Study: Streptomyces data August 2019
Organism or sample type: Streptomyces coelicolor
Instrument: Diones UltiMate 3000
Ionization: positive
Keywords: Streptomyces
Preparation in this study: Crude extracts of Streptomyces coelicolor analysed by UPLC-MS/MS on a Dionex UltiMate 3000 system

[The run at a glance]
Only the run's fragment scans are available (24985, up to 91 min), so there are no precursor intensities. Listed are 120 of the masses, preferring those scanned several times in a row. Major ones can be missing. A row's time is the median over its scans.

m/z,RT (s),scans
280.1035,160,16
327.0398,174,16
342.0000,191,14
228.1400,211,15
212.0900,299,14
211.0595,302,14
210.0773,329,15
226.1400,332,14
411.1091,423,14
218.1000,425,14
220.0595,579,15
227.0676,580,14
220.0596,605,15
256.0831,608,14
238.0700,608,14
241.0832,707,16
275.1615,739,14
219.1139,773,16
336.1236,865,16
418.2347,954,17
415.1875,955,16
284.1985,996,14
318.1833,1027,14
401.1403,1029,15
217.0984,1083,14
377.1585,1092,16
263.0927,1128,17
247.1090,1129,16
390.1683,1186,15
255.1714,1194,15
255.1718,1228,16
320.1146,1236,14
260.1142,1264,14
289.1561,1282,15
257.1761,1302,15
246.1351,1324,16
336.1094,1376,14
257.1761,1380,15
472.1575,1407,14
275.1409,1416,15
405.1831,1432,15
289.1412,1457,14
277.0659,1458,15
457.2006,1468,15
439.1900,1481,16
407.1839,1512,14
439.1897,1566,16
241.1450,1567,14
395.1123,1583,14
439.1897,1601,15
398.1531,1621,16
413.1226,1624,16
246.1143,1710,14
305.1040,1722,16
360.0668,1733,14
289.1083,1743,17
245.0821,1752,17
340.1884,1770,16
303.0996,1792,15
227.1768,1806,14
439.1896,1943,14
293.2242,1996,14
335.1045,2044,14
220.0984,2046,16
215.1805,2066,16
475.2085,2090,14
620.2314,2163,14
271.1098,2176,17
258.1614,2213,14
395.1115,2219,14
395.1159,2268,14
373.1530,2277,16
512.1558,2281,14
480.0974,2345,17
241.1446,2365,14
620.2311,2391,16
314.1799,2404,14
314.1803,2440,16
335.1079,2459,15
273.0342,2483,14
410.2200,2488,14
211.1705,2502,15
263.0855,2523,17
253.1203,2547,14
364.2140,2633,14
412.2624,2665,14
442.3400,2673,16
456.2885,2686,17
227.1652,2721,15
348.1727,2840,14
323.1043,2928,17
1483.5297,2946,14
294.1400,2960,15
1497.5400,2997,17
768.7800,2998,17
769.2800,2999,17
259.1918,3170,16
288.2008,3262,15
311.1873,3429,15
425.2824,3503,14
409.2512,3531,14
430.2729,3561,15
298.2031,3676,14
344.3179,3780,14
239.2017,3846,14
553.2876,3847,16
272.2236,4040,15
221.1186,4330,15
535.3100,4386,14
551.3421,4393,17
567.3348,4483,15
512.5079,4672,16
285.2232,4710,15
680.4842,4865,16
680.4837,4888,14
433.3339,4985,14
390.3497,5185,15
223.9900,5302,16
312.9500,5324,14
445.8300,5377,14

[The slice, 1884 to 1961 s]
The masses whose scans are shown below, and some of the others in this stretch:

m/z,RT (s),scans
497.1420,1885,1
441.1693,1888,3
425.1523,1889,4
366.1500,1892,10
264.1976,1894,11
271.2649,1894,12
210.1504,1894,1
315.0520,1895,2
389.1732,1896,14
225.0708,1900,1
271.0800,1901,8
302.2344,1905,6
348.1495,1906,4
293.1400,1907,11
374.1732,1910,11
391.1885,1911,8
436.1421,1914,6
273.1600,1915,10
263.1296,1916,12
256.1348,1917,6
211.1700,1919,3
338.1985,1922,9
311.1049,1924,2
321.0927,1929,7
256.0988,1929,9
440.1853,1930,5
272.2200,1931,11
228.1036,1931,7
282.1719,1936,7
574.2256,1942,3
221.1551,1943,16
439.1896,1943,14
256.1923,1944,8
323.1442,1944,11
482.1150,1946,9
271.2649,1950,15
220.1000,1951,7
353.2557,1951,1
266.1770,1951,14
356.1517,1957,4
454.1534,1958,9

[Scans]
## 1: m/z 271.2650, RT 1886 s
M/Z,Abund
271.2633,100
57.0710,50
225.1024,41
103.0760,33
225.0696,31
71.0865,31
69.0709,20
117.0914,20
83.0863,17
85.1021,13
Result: C17H35O2+; most likely C17H34O2 as [M+H]+. No structure assigned. (p = 0.97). Class: Fatty Acyls.
Peak formulas, by exact mass:
  271.2633 = precursor
  117.0914 = C6H13O2+
  103.0760 = C5H11O2+
  85.1021 = C6H13+
  83.0863 = C6H11+
  71.0865 = C5H11+
  69.0709 = C5H9+
  57.0710 = C4H9+

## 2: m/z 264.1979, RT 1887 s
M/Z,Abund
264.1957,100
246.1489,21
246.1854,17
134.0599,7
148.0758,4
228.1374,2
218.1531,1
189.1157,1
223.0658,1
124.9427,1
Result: C16H26NO2+; most likely C16H25NO2 as [M+H]+. No structure assigned. (p = 0.90).
Ranked candidates for C16H25NO2 [M+H]+:
  Fawcettimine, CC1CC2CC(=O)C3CCCN4CCCC23C4(O)C1 (0.06)
  Lycodoline, CC1CC2CC(=O)C3CCCN4CCCC2(O)C34C1 (0.04)
  something else (0.90)
Peak formulas, by exact mass:
  264.1957 = precursor
  246.1854 = C16H24NO+ (loss of H2O)
  148.0758 = C9H10NO+
  134.0599 = C8H8NO+

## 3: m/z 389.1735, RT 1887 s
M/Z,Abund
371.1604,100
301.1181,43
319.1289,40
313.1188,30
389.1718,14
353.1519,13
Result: Best ion formula, uncertain: C20H25N2O6+. (p = 0.61).
Peak formulas, by exact mass:
  389.1718 = precursor
  371.1604 = C20H23N2O5+ (loss of H2O)
  353.1519 = C20H21N2O4+ (loss of 2 H2O)
  319.1289 = C16H19N2O5+ (loss of C4H6O)
  313.1188 = C17H17N2O4+ (loss of C3H8O2)
  301.1181 = C16H17N2O4+ (loss of C4H8O2)

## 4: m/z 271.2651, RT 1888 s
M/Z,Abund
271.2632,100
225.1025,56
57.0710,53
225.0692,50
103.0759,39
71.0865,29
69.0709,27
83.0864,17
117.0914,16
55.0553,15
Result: C17H35O2+; most likely C17H34O2 as [M+H]+. No structure assigned. (p = 0.98). Class: Fatty Acyls.
Peak formulas, by exact mass:
  271.2632 = precursor
  117.0914 = C6H13O2+
  103.0759 = C5H11O2+
  83.0864 = C6H11+
  71.0865 = C5H11+
  69.0709 = C5H9+
  57.0710 = C4H9+
  55.0553 = C4H7+

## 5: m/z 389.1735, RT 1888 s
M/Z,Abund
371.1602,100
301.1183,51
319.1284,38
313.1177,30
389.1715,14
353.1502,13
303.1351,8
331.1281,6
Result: Best ion formula, uncertain: C20H25N2O6+. (p = 0.61).
Peak formulas, by exact mass:
  389.1715 = precursor
  371.1602 = C20H23N2O5+ (loss of H2O)
  353.1502 = C20H21N2O4+ (loss of 2 H2O)
  331.1281 = C17H19N2O5+ (loss of C3H6O)
  319.1284 = C16H19N2O5+ (loss of C4H6O)
  313.1177 = C17H17N2O4+ (loss of C3H8O2)
  303.1351 = C16H19N2O4+ (loss of C4H6O2)
  301.1183 = C16H17N2O4+ (loss of C4H8O2)

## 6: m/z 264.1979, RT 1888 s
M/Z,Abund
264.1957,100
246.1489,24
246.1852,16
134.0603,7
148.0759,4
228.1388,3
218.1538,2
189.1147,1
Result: C16H26NO2+; most likely C16H25NO2 as [M+H]+. No structure assigned.

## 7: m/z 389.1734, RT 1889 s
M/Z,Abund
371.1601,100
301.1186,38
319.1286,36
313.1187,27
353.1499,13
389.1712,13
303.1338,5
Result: Best ion formula, uncertain: C20H25N2O6+. (p = 0.61).
Peak formulas, by exact mass:
  389.1712 = precursor
  371.1601 = C20H23N2O5+ (loss of H2O)
  353.1499 = C20H21N2O4+ (loss of 2 H2O)
  319.1286 = C16H19N2O5+ (loss of C4H6O)
  313.1187 = C17H17N2O4+ (loss of C3H8O2)
  303.1338 = C16H19N2O4+ (loss of C4H6O2)
  301.1186 = C16H17N2O4+ (loss of C4H8O2)

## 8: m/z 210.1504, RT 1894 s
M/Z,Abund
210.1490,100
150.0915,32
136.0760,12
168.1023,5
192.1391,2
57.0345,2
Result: Best ion formula, uncertain: C12H20NO2+. The call may need more than this one scan. (p = 0.68).
Peak formulas, by exact mass:
  210.1490 = precursor
  192.1391 = C12H18NO+ (loss of H2O)
  168.1023 = C9H14NO2+ (loss of C3H6)
  150.0915 = C9H12NO+ (loss of C3H8O)
  136.0760 = C8H10NO+ (loss of C4H10O)
  57.0345 = C3H5O+

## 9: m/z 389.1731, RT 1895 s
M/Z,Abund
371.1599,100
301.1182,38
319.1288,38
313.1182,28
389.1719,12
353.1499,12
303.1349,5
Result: Best ion formula, uncertain: C20H25N2O6+. (p = 0.61).
Peak formulas, by exact mass:
  389.1719 = precursor
  371.1599 = C20H23N2O5+ (loss of H2O)
  353.1499 = C20H21N2O4+ (loss of 2 H2O)
  319.1288 = C16H19N2O5+ (loss of C4H6O)
  313.1182 = C17H17N2O4+ (loss of C3H8O2)
  303.1349 = C16H19N2O4+ (loss of C4H6O2)
  301.1182 = C16H17N2O4+ (loss of C4H8O2)

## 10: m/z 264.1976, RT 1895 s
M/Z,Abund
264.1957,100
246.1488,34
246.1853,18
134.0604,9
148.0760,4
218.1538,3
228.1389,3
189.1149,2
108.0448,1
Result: C16H26NO2+; most likely C16H25NO2 as [M+H]+. No structure assigned.

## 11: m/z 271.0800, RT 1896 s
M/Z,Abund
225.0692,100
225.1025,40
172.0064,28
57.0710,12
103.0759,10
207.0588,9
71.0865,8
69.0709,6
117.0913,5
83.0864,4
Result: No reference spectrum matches. No confident formula. By mass alone: 103.0759 C5H11O2+, 71.0865 C5H11+, 69.0709 C5H9+, 57.0710 C4H9+.

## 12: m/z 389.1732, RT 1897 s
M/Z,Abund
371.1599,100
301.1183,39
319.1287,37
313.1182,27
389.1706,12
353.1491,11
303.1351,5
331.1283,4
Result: Best ion formula, uncertain: C20H25N2O6+. (p = 0.61).
Peak formulas, by exact mass:
  389.1706 = precursor
  371.1599 = C20H23N2O5+ (loss of H2O)
  353.1491 = C20H21N2O4+ (loss of 2 H2O)
  331.1283 = C17H19N2O5+ (loss of C3H6O)
  319.1287 = C16H19N2O5+ (loss of C4H6O)
  313.1182 = C17H17N2O4+ (loss of C3H8O2)
  303.1351 = C16H19N2O4+ (loss of C4H6O2)
  301.1183 = C16H17N2O4+ (loss of C4H8O2)

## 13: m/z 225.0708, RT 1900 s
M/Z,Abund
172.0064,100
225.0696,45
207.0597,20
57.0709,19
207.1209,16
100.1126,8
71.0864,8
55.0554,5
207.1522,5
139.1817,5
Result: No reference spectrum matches. No confident formula. Losses from the precursor: H2O to 207.0597. By mass alone: 71.0864 C5H11+, 57.0709 C4H9+.

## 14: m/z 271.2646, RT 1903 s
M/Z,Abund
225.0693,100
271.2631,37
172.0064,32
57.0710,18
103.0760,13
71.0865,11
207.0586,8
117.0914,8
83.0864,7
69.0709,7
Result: C17H35O2+; most likely C17H34O2 as [M+H]+. No structure assigned. Much of the strong signal is not assigned to this ion.

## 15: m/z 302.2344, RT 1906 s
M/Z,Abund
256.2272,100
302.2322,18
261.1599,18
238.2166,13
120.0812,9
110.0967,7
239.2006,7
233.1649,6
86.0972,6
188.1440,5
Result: C16H32NO4+; most likely C16H31NO4 as [M+H]+. No structure assigned. (p = 0.98).
Ranked candidates for C16H31NO4 [M+H]+:
  2-aminohexadecanedioic acid, NC(CCCCCCCCCCCCCC(=O)O)C(=O)O (0.46)
  something else (0.54)
Peak formulas, by exact mass:
  302.2322 = precursor
  256.2272 = C15H30NO2+ (loss of CH2O2)
  239.2006 = C15H27O2+ (loss of CH5NO2)
  238.2166 = C15H28NO+ (loss of CH2O2 + H2O)
  188.1440 = C13H18N+
  120.0812 = C8H10N+
  110.0967 = C7H12N+
  86.0972 = C5H12N+

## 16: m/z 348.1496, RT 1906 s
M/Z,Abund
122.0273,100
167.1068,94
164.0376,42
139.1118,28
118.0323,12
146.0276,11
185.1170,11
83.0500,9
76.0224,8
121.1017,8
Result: C15H26NO6S+; most likely C15H25NO6S as [M+H]+. No structure assigned. (p = 0.95).
Peak formulas, by exact mass:
  185.1170 = C10H17O3+
  167.1068 = C10H15O2+
  164.0376 = C5H10NO3S+
  146.0276 = C5H8NO2S+
  139.1118 = C9H15O+
  122.0273 = C3H8NO2S+
  121.1017 = C9H13+
  118.0323 = C4H8NOS+
  83.0500 = C5H7O+
  76.0224 = C2H6NS+

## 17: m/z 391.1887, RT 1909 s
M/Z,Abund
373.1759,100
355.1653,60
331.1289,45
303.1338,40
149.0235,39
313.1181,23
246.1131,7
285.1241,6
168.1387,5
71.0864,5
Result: C20H27N2O6+; most likely C20H26N2O6 as [M+H]+. No structure assigned. (p = 0.92).
Peak formulas, by exact mass:
  373.1759 = C20H25N2O5+ (loss of H2O)
  355.1653 = C20H23N2O4+ (loss of 2 H2O)
  331.1289 = C17H19N2O5+ (loss of C3H8O)
  313.1181 = C17H17N2O4+
  303.1338 = C16H19N2O4+ (loss of C4H8O2)
  285.1241 = C16H17N2O3+
  246.1131 = C14H16NO3+
  168.1387 = C10H18NO+
  149.0235 = C8H5O3+
  71.0864 = C5H11+

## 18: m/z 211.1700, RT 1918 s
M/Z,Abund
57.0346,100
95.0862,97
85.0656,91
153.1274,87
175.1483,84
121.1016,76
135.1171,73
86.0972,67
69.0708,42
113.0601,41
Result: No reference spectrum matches. No confident formula. Losses from the precursor: 2 H2O to 175.1483. By mass alone: 135.1171 C10H15+, 121.1016 C9H13+, 113.0601 C6H9O2+, 95.0862 C7H11+, 85.0656 C5H9O+, 69.0708 C5H9+, 57.0346 C3H5O+.

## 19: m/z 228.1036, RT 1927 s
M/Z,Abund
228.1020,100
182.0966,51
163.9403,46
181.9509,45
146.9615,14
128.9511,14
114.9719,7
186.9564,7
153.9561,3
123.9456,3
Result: Best ion formula, uncertain: C14H14NO2+. The call may need more than this one scan.

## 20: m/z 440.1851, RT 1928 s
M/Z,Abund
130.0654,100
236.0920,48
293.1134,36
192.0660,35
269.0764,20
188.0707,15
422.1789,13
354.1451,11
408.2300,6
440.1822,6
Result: Best ion formula, uncertain: C23H26N3O6+. (p = 0.51).
Peak formulas, by exact mass:
  440.1822 = precursor
  354.1451 = C19H20N3O4+ (loss of C4H6O2)
  293.1134 = C14H17N2O5+
  269.0764 = C11H13N2O6+
  236.0920 = C12H14NO4+
  192.0660 = C10H10NO3+
  188.0707 = C11H10NO2+
  130.0654 = C9H8N+

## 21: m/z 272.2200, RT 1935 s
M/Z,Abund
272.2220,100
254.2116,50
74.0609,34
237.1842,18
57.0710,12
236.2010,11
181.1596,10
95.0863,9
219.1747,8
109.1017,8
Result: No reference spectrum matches. No confident formula. By mass alone: 57.0710 C4H9+.

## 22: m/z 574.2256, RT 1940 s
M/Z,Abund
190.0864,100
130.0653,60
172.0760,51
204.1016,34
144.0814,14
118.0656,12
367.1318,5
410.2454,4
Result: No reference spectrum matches. Candidate ion formulas, none certain: C36H32NO6+, score 0.48. By mass alone: 144.0814 C10H10N+, 130.0653 C9H8N+, 118.0656 C8H8N+.

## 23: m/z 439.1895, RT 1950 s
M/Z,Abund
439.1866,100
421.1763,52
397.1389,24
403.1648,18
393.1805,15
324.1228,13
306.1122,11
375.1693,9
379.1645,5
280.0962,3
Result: Best ion formula, uncertain: C24H27N2O6+. (p = 0.57).
Peak formulas, by exact mass:
  439.1866 = precursor
  421.1763 = C24H25N2O5+ (loss of H2O)
  403.1648 = C24H23N2O4+ (loss of 2 H2O)
  397.1389 = C21H21N2O6+ (loss of C3H6)
  393.1805 = C23H25N2O4+ (loss of CH2O2)
  379.1645 = C22H23N2O4+ (loss of C2H4O2)
  324.1228 = C19H18NO4+
  306.1122 = C19H16NO3+
  280.0962 = C17H14NO3+

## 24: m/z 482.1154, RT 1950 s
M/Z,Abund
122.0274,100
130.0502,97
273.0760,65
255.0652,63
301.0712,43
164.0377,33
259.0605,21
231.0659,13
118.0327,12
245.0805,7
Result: C21H24NO10S+; most likely C21H23NO10S as [M+H]+. No structure assigned. (p = 0.98).
Ranked candidates for C21H23NO10S [M+H]+:
  CC(=O)NC(CSC12CC(CC(=O)O)OC(C)C1(O)C(=O)c1c(O)cccc1C2=O)C(=O)O (0.19)
  something else (0.81)
Peak formulas, by exact mass:
  301.0712 = C16H13O6+
  273.0760 = C15H13O5+
  259.0605 = C14H11O5+
  255.0652 = C15H11O4+
  245.0805 = C14H13O4+
  231.0659 = C13H11O4+
  164.0377 = C5H10NO3S+
  130.0502 = C5H8NO3+
  122.0274 = C3H8NO2S+
  118.0327 = C4H8NOS+

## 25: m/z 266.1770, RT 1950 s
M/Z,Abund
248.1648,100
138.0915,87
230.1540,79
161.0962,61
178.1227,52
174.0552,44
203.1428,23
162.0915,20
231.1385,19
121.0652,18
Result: Composition C15H24NO3+; not identified further. (p = 1.00).
Peak formulas, by exact mass:
  248.1648 = C15H22NO2+ (loss of H2O)
  231.1385 = C15H19O2+ (loss of H2O + NH3)
  230.1540 = C15H20NO+ (loss of 2 H2O)
  203.1428 = C14H19O+ (loss of CH5NO2)
  178.1227 = C11H16NO+ (loss of C4H8O2)
  162.0915 = C10H12NO+
  161.0962 = C11H13O+
  138.0915 = C8H12NO+
  121.0652 = C8H9O+

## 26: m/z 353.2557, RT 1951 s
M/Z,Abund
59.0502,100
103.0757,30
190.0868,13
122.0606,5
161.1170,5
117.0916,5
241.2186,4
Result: [M+H]+ of C17H36O7; a weak lead is CC(O)COC(C)COC(C)COC(C)COC(C)COC(C)O or something close to it. (p = 0.51). Class: Organooxygen compounds.
Ranked candidates for C17H36O7 [M+H]+:
  CC(O)COC(C)COC(C)COC(C)COC(C)COC(C)O (0.08)
  CC(O)COC(C)COC(C)COC(C)COC(C)COCCO (in silico) (0.08)
  CC(CO)OCC(C)OCC(C)OCC(C)OCC(C)OCCO (in silico) (0.05)
  something else (0.79)
Peak formulas, by exact mass:
  161.1170 = C8H17O3+
  117.0916 = C6H13O2+
  103.0757 = C5H11O2+
  59.0502 = C3H7O+

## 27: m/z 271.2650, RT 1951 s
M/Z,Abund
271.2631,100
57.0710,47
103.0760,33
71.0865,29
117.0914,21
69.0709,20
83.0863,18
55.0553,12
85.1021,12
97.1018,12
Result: C17H35O2+; most likely C17H34O2 as [M+H]+. No structure assigned. (p = 0.99). Class: Fatty Acyls.
Ranked candidates for C17H34O2 [M+H]+:
  Methyl hexadecanoate, CCCCCCCCCCCCCCCC(=O)OC (0.38)
  something else (0.62)
Peak formulas, by exact mass:
  271.2631 = precursor
  117.0914 = C6H13O2+
  103.0760 = C5H11O2+
  97.1018 = C7H13+
  85.1021 = C6H13+
  83.0863 = C6H11+
  71.0865 = C5H11+
  69.0709 = C5H9+
  57.0710 = C4H9+
  55.0553 = C4H7+

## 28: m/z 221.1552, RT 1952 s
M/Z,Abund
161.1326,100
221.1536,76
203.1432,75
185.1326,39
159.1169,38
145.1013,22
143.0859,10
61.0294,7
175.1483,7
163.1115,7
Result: Composition C14H21O2+; not identified further. (p = 1.00).
Peak formulas, by exact mass:
  221.1536 = precursor
  203.1432 = C14H19O+ (loss of H2O)
  185.1326 = C14H17+ (loss of 2 H2O)
  175.1483 = C13H19+ (loss of CH2O2)
  163.1115 = C11H15O+ (loss of C3H6O)
  161.1326 = C12H17+ (loss of C2H4O2)
  159.1169 = C12H15+ (loss of C2H6O2)
  145.1013 = C11H13+ (loss of C3H8O2)
  143.0859 = C11H11+
  61.0294 = C2H5O2+

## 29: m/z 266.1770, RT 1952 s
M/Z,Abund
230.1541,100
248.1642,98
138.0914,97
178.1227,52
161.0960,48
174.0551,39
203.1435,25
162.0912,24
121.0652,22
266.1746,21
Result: Composition C15H24NO3+; not identified further. (p = 1.00).
Peak formulas, by exact mass:
  266.1746 = precursor
  248.1642 = C15H22NO2+ (loss of H2O)
  230.1541 = C15H20NO+ (loss of 2 H2O)
  203.1435 = C14H19O+ (loss of CH5NO2)
  178.1227 = C11H16NO+ (loss of C4H8O2)
  162.0912 = C10H12NO+
  161.0960 = C11H13O+
  138.0914 = C8H12NO+
  121.0652 = C8H9O+

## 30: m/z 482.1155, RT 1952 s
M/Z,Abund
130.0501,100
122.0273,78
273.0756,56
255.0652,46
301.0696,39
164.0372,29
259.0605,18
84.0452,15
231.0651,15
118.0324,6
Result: C21H24NO10S+; most likely C21H23NO10S as [M+H]+. No structure assigned. (p = 0.98).
Ranked candidates for C21H23NO10S [M+H]+:
  CC(=O)NC(CSC12CC(CC(=O)O)OC(C)C1(O)C(=O)c1c(O)cccc1C2=O)C(=O)O (0.19)
  something else (0.81)
Peak formulas, by exact mass:
  301.0696 = C20H13OS+
  259.0605 = C14H11O5+
  255.0652 = C15H11O4+
  231.0651 = C13H11O4+
  164.0372 = C5H10NO3S+
  130.0501 = C5H8NO3+
  122.0273 = C3H8NO2S+
  118.0324 = C4H8NOS+
  84.0452 = C4H6NO+

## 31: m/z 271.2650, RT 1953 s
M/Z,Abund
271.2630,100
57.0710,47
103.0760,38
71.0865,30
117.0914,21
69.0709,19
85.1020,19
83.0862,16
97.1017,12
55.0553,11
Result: C17H35O2+; most likely C17H34O2 as [M+H]+. No structure assigned. (p = 0.99).
Ranked candidates for C17H34O2 [M+H]+:
  Methyl hexadecanoate, CCCCCCCCCCCCCCCC(=O)OC (0.38)
  something else (0.62)
Peak formulas, by exact mass:
  271.2630 = precursor
  117.0914 = C6H13O2+
  103.0760 = C5H11O2+
  97.1017 = C7H13+
  85.1020 = C6H13+
  83.0862 = C6H11+
  71.0865 = C5H11+
  69.0709 = C5H9+
  57.0710 = C4H9+
  55.0553 = C4H7+

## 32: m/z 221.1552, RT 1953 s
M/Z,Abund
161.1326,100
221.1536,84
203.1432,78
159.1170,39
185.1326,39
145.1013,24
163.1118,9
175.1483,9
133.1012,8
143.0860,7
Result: Composition C14H21O2+; not identified further. (p = 1.00).
Peak formulas, by exact mass:
  221.1536 = precursor
  203.1432 = C14H19O+ (loss of H2O)
  185.1326 = C14H17+ (loss of 2 H2O)
  175.1483 = C13H19+ (loss of CH2O2)
  163.1118 = C11H15O+ (loss of C3H6O)
  161.1326 = C12H17+ (loss of C2H4O2)
  159.1170 = C12H15+ (loss of C2H6O2)
  145.1013 = C11H13+ (loss of C3H8O2)
  143.0860 = C11H11+
  133.1012 = C10H13+ (loss of C4H8O2)

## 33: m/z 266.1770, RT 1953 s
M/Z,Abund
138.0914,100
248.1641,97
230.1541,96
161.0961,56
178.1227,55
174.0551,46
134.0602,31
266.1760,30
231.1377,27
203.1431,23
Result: Composition C15H24NO3+; not identified further. (p = 1.00).
Peak formulas, by exact mass:
  266.1760 = precursor
  248.1641 = C15H22NO2+ (loss of H2O)
  231.1377 = C15H19O2+ (loss of H2O + NH3)
  230.1541 = C15H20NO+ (loss of 2 H2O)
  203.1431 = C14H19O+ (loss of CH5NO2)
  178.1227 = C11H16NO+ (loss of C4H8O2)
  161.0961 = C11H13O+
  138.0914 = C8H12NO+
  134.0602 = C8H8NO+

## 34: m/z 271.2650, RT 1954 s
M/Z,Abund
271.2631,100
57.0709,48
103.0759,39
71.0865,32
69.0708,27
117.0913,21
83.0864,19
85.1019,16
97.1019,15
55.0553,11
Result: C17H35O2+; most likely C17H34O2 as [M+H]+. No structure assigned. (p = 0.99). Class: Fatty Acyls.
Ranked candidates for C17H34O2 [M+H]+:
  Methyl hexadecanoate, CCCCCCCCCCCCCCCC(=O)OC (0.38)
  something else (0.62)
Peak formulas, by exact mass:
  271.2631 = precursor
  117.0913 = C6H13O2+
  103.0759 = C5H11O2+
  97.1019 = C7H13+
  85.1019 = C6H13+
  83.0864 = C6H11+
  71.0865 = C5H11+
  69.0708 = C5H9+
  57.0709 = C4H9+
  55.0553 = C4H7+

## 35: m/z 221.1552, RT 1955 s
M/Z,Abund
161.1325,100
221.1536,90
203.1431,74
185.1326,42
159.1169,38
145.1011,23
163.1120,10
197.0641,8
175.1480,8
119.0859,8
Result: C14H21O2+; most likely C14H20O2 as [M+H]+. No structure assigned. (p = 0.73).
Peak formulas, by exact mass:
  221.1536 = precursor
  203.1431 = C14H19O+ (loss of H2O)
  185.1326 = C14H17+ (loss of 2 H2O)
  175.1480 = C13H19+ (loss of CH2O2)
  163.1120 = C11H15O+ (loss of C3H6O)
  161.1325 = C12H17+ (loss of C2H4O2)
  159.1169 = C12H15+ (loss of C2H6O2)
  145.1011 = C11H13+ (loss of C3H8O2)
  119.0859 = C9H11+

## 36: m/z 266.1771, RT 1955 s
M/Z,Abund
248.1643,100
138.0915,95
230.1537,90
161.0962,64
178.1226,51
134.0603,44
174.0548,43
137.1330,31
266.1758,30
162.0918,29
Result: Composition C15H24NO3+; not identified further. (p = 1.00).
Peak formulas, by exact mass:
  266.1758 = precursor
  248.1643 = C15H22NO2+ (loss of H2O)
  230.1537 = C15H20NO+ (loss of 2 H2O)
  178.1226 = C11H16NO+ (loss of C4H8O2)
  162.0918 = C10H12NO+
  161.0962 = C11H13O+
  138.0915 = C8H12NO+
  137.1330 = C10H17+
  134.0603 = C8H8NO+

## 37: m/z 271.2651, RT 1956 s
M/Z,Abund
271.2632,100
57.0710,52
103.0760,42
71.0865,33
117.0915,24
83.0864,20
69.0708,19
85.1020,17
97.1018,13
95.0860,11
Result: C17H35O2+; most likely C17H34O2 as [M+H]+. No structure assigned. (p = 0.99). Class: Fatty Acyls.
Ranked candidates for C17H34O2 [M+H]+:
  Methyl hexadecanoate, CCCCCCCCCCCCCCCC(=O)OC (0.38)
  something else (0.62)
Peak formulas, by exact mass:
  271.2632 = precursor
  117.0915 = C6H13O2+
  103.0760 = C5H11O2+
  97.1018 = C7H13+
  95.0860 = C7H11+
  85.1020 = C6H13+
  83.0864 = C6H11+
  71.0865 = C5H11+
  69.0708 = C5H9+
  57.0710 = C4H9+

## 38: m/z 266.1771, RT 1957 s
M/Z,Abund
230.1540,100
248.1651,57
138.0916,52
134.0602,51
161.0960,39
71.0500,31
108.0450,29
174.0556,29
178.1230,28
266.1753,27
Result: Composition C15H24NO3+; not identified further. (p = 1.00).
Peak formulas, by exact mass:
  266.1753 = precursor
  248.1651 = C15H22NO2+ (loss of H2O)
  230.1540 = C15H20NO+ (loss of 2 H2O)
  178.1230 = C11H16NO+ (loss of C4H8O2)
  161.0960 = C11H13O+
  138.0916 = C8H12NO+
  134.0602 = C8H8NO+
  108.0450 = C6H6NO+
  71.0500 = C4H7O+

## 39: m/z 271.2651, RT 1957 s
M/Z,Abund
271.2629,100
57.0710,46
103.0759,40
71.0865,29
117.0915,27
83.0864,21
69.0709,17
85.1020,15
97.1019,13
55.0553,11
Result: C17H35O2+; most likely C17H34O2 as [M+H]+. No structure assigned. (p = 0.99).
Ranked candidates for C17H34O2 [M+H]+:
  Methyl hexadecanoate, CCCCCCCCCCCCCCCC(=O)OC (0.38)
  something else (0.62)
Peak formulas, by exact mass:
  271.2629 = precursor
  117.0915 = C6H13O2+
  103.0759 = C5H11O2+
  97.1019 = C7H13+
  85.1020 = C6H13+
  83.0864 = C6H11+
  71.0865 = C5H11+
  69.0709 = C5H9+
  57.0710 = C4H9+
  55.0553 = C4H7+

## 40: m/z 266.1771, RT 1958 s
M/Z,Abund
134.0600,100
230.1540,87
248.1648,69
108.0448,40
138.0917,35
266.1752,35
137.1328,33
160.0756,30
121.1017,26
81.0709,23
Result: Composition C15H24NO3+; not identified further. (p = 1.00).
Peak formulas, by exact mass:
  266.1752 = precursor
  248.1648 = C15H22NO2+ (loss of H2O)
  230.1540 = C15H20NO+ (loss of 2 H2O)
  138.0917 = C8H12NO+
  137.1328 = C10H17+
  134.0600 = C8H8NO+
  121.1017 = C9H13+
  108.0448 = C6H6NO+
  81.0709 = C6H9+

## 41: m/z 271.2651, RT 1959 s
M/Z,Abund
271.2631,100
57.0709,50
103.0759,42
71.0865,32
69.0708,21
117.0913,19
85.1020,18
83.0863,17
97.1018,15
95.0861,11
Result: C17H35O2+; most likely C17H34O2 as [M+H]+. No structure assigned. (p = 0.99). Class: Fatty Acyls.
Ranked candidates for C17H34O2 [M+H]+:
  Methyl hexadecanoate, CCCCCCCCCCCCCCCC(=O)OC (0.38)
  something else (0.62)
Peak formulas, by exact mass:
  271.2631 = precursor
  117.0913 = C6H13O2+
  103.0759 = C5H11O2+
  97.1018 = C7H13+
  95.0861 = C7H11+
  85.1020 = C6H13+
  83.0863 = C6H11+
  71.0865 = C5H11+
  69.0708 = C5H9+
  57.0709 = C4H9+

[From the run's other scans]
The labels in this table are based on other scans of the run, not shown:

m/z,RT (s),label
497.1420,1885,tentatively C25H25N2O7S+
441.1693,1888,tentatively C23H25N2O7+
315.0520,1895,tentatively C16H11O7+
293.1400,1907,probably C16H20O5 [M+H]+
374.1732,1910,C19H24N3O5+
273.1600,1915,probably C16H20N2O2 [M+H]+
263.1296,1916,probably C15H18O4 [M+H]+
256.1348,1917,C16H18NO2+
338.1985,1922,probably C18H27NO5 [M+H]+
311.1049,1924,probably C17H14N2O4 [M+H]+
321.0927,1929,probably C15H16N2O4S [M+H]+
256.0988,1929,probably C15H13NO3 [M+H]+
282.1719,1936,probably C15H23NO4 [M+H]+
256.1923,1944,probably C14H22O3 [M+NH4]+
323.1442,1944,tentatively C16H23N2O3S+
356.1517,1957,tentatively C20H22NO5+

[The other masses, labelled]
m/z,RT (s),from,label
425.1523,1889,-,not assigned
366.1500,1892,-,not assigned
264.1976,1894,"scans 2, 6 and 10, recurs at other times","probably C16H25NO2 [M+H]+ (perhaps background, or a peak's tail)"
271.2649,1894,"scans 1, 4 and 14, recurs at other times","probably C17H34O2 [M+H]+ (perhaps background, or a peak's tail)"
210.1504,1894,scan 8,tentatively C12H20NO2+
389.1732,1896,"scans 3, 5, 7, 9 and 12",tentatively C20H25N2O6+
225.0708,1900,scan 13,not assigned
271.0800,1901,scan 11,not assigned
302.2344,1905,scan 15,probably C16H31NO4 [M+H]+
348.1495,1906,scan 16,probably C15H25NO6S [M+H]+
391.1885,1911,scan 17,probably C20H26N2O6 [M+H]+
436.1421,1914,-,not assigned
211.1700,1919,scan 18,not assigned
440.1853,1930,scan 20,tentatively C23H26N3O6+
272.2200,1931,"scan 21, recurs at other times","not assigned (perhaps background, or a peak's tail)"
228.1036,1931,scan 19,tentatively C14H14NO2+
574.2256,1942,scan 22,not assigned
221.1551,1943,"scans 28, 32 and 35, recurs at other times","probably C14H20O2 [M+H]+ (perhaps background, or a peak's tail)"
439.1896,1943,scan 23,tentatively C24H27N2O6+
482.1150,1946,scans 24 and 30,probably C21H23NO10S [M+H]+
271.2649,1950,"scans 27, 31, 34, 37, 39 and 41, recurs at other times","probably C17H34O2 [M+H]+ (perhaps background, or a peak's tail)"
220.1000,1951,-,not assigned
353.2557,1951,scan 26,"tentatively CC(O)COC(C)COC(C)COC(C)COC(C)COC(C)O or an isomer, C17H36O7 [M+H]+, usually a lab contaminant"
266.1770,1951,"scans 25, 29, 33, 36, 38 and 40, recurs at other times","C15H24NO3+ (perhaps background, or a peak's tail)"
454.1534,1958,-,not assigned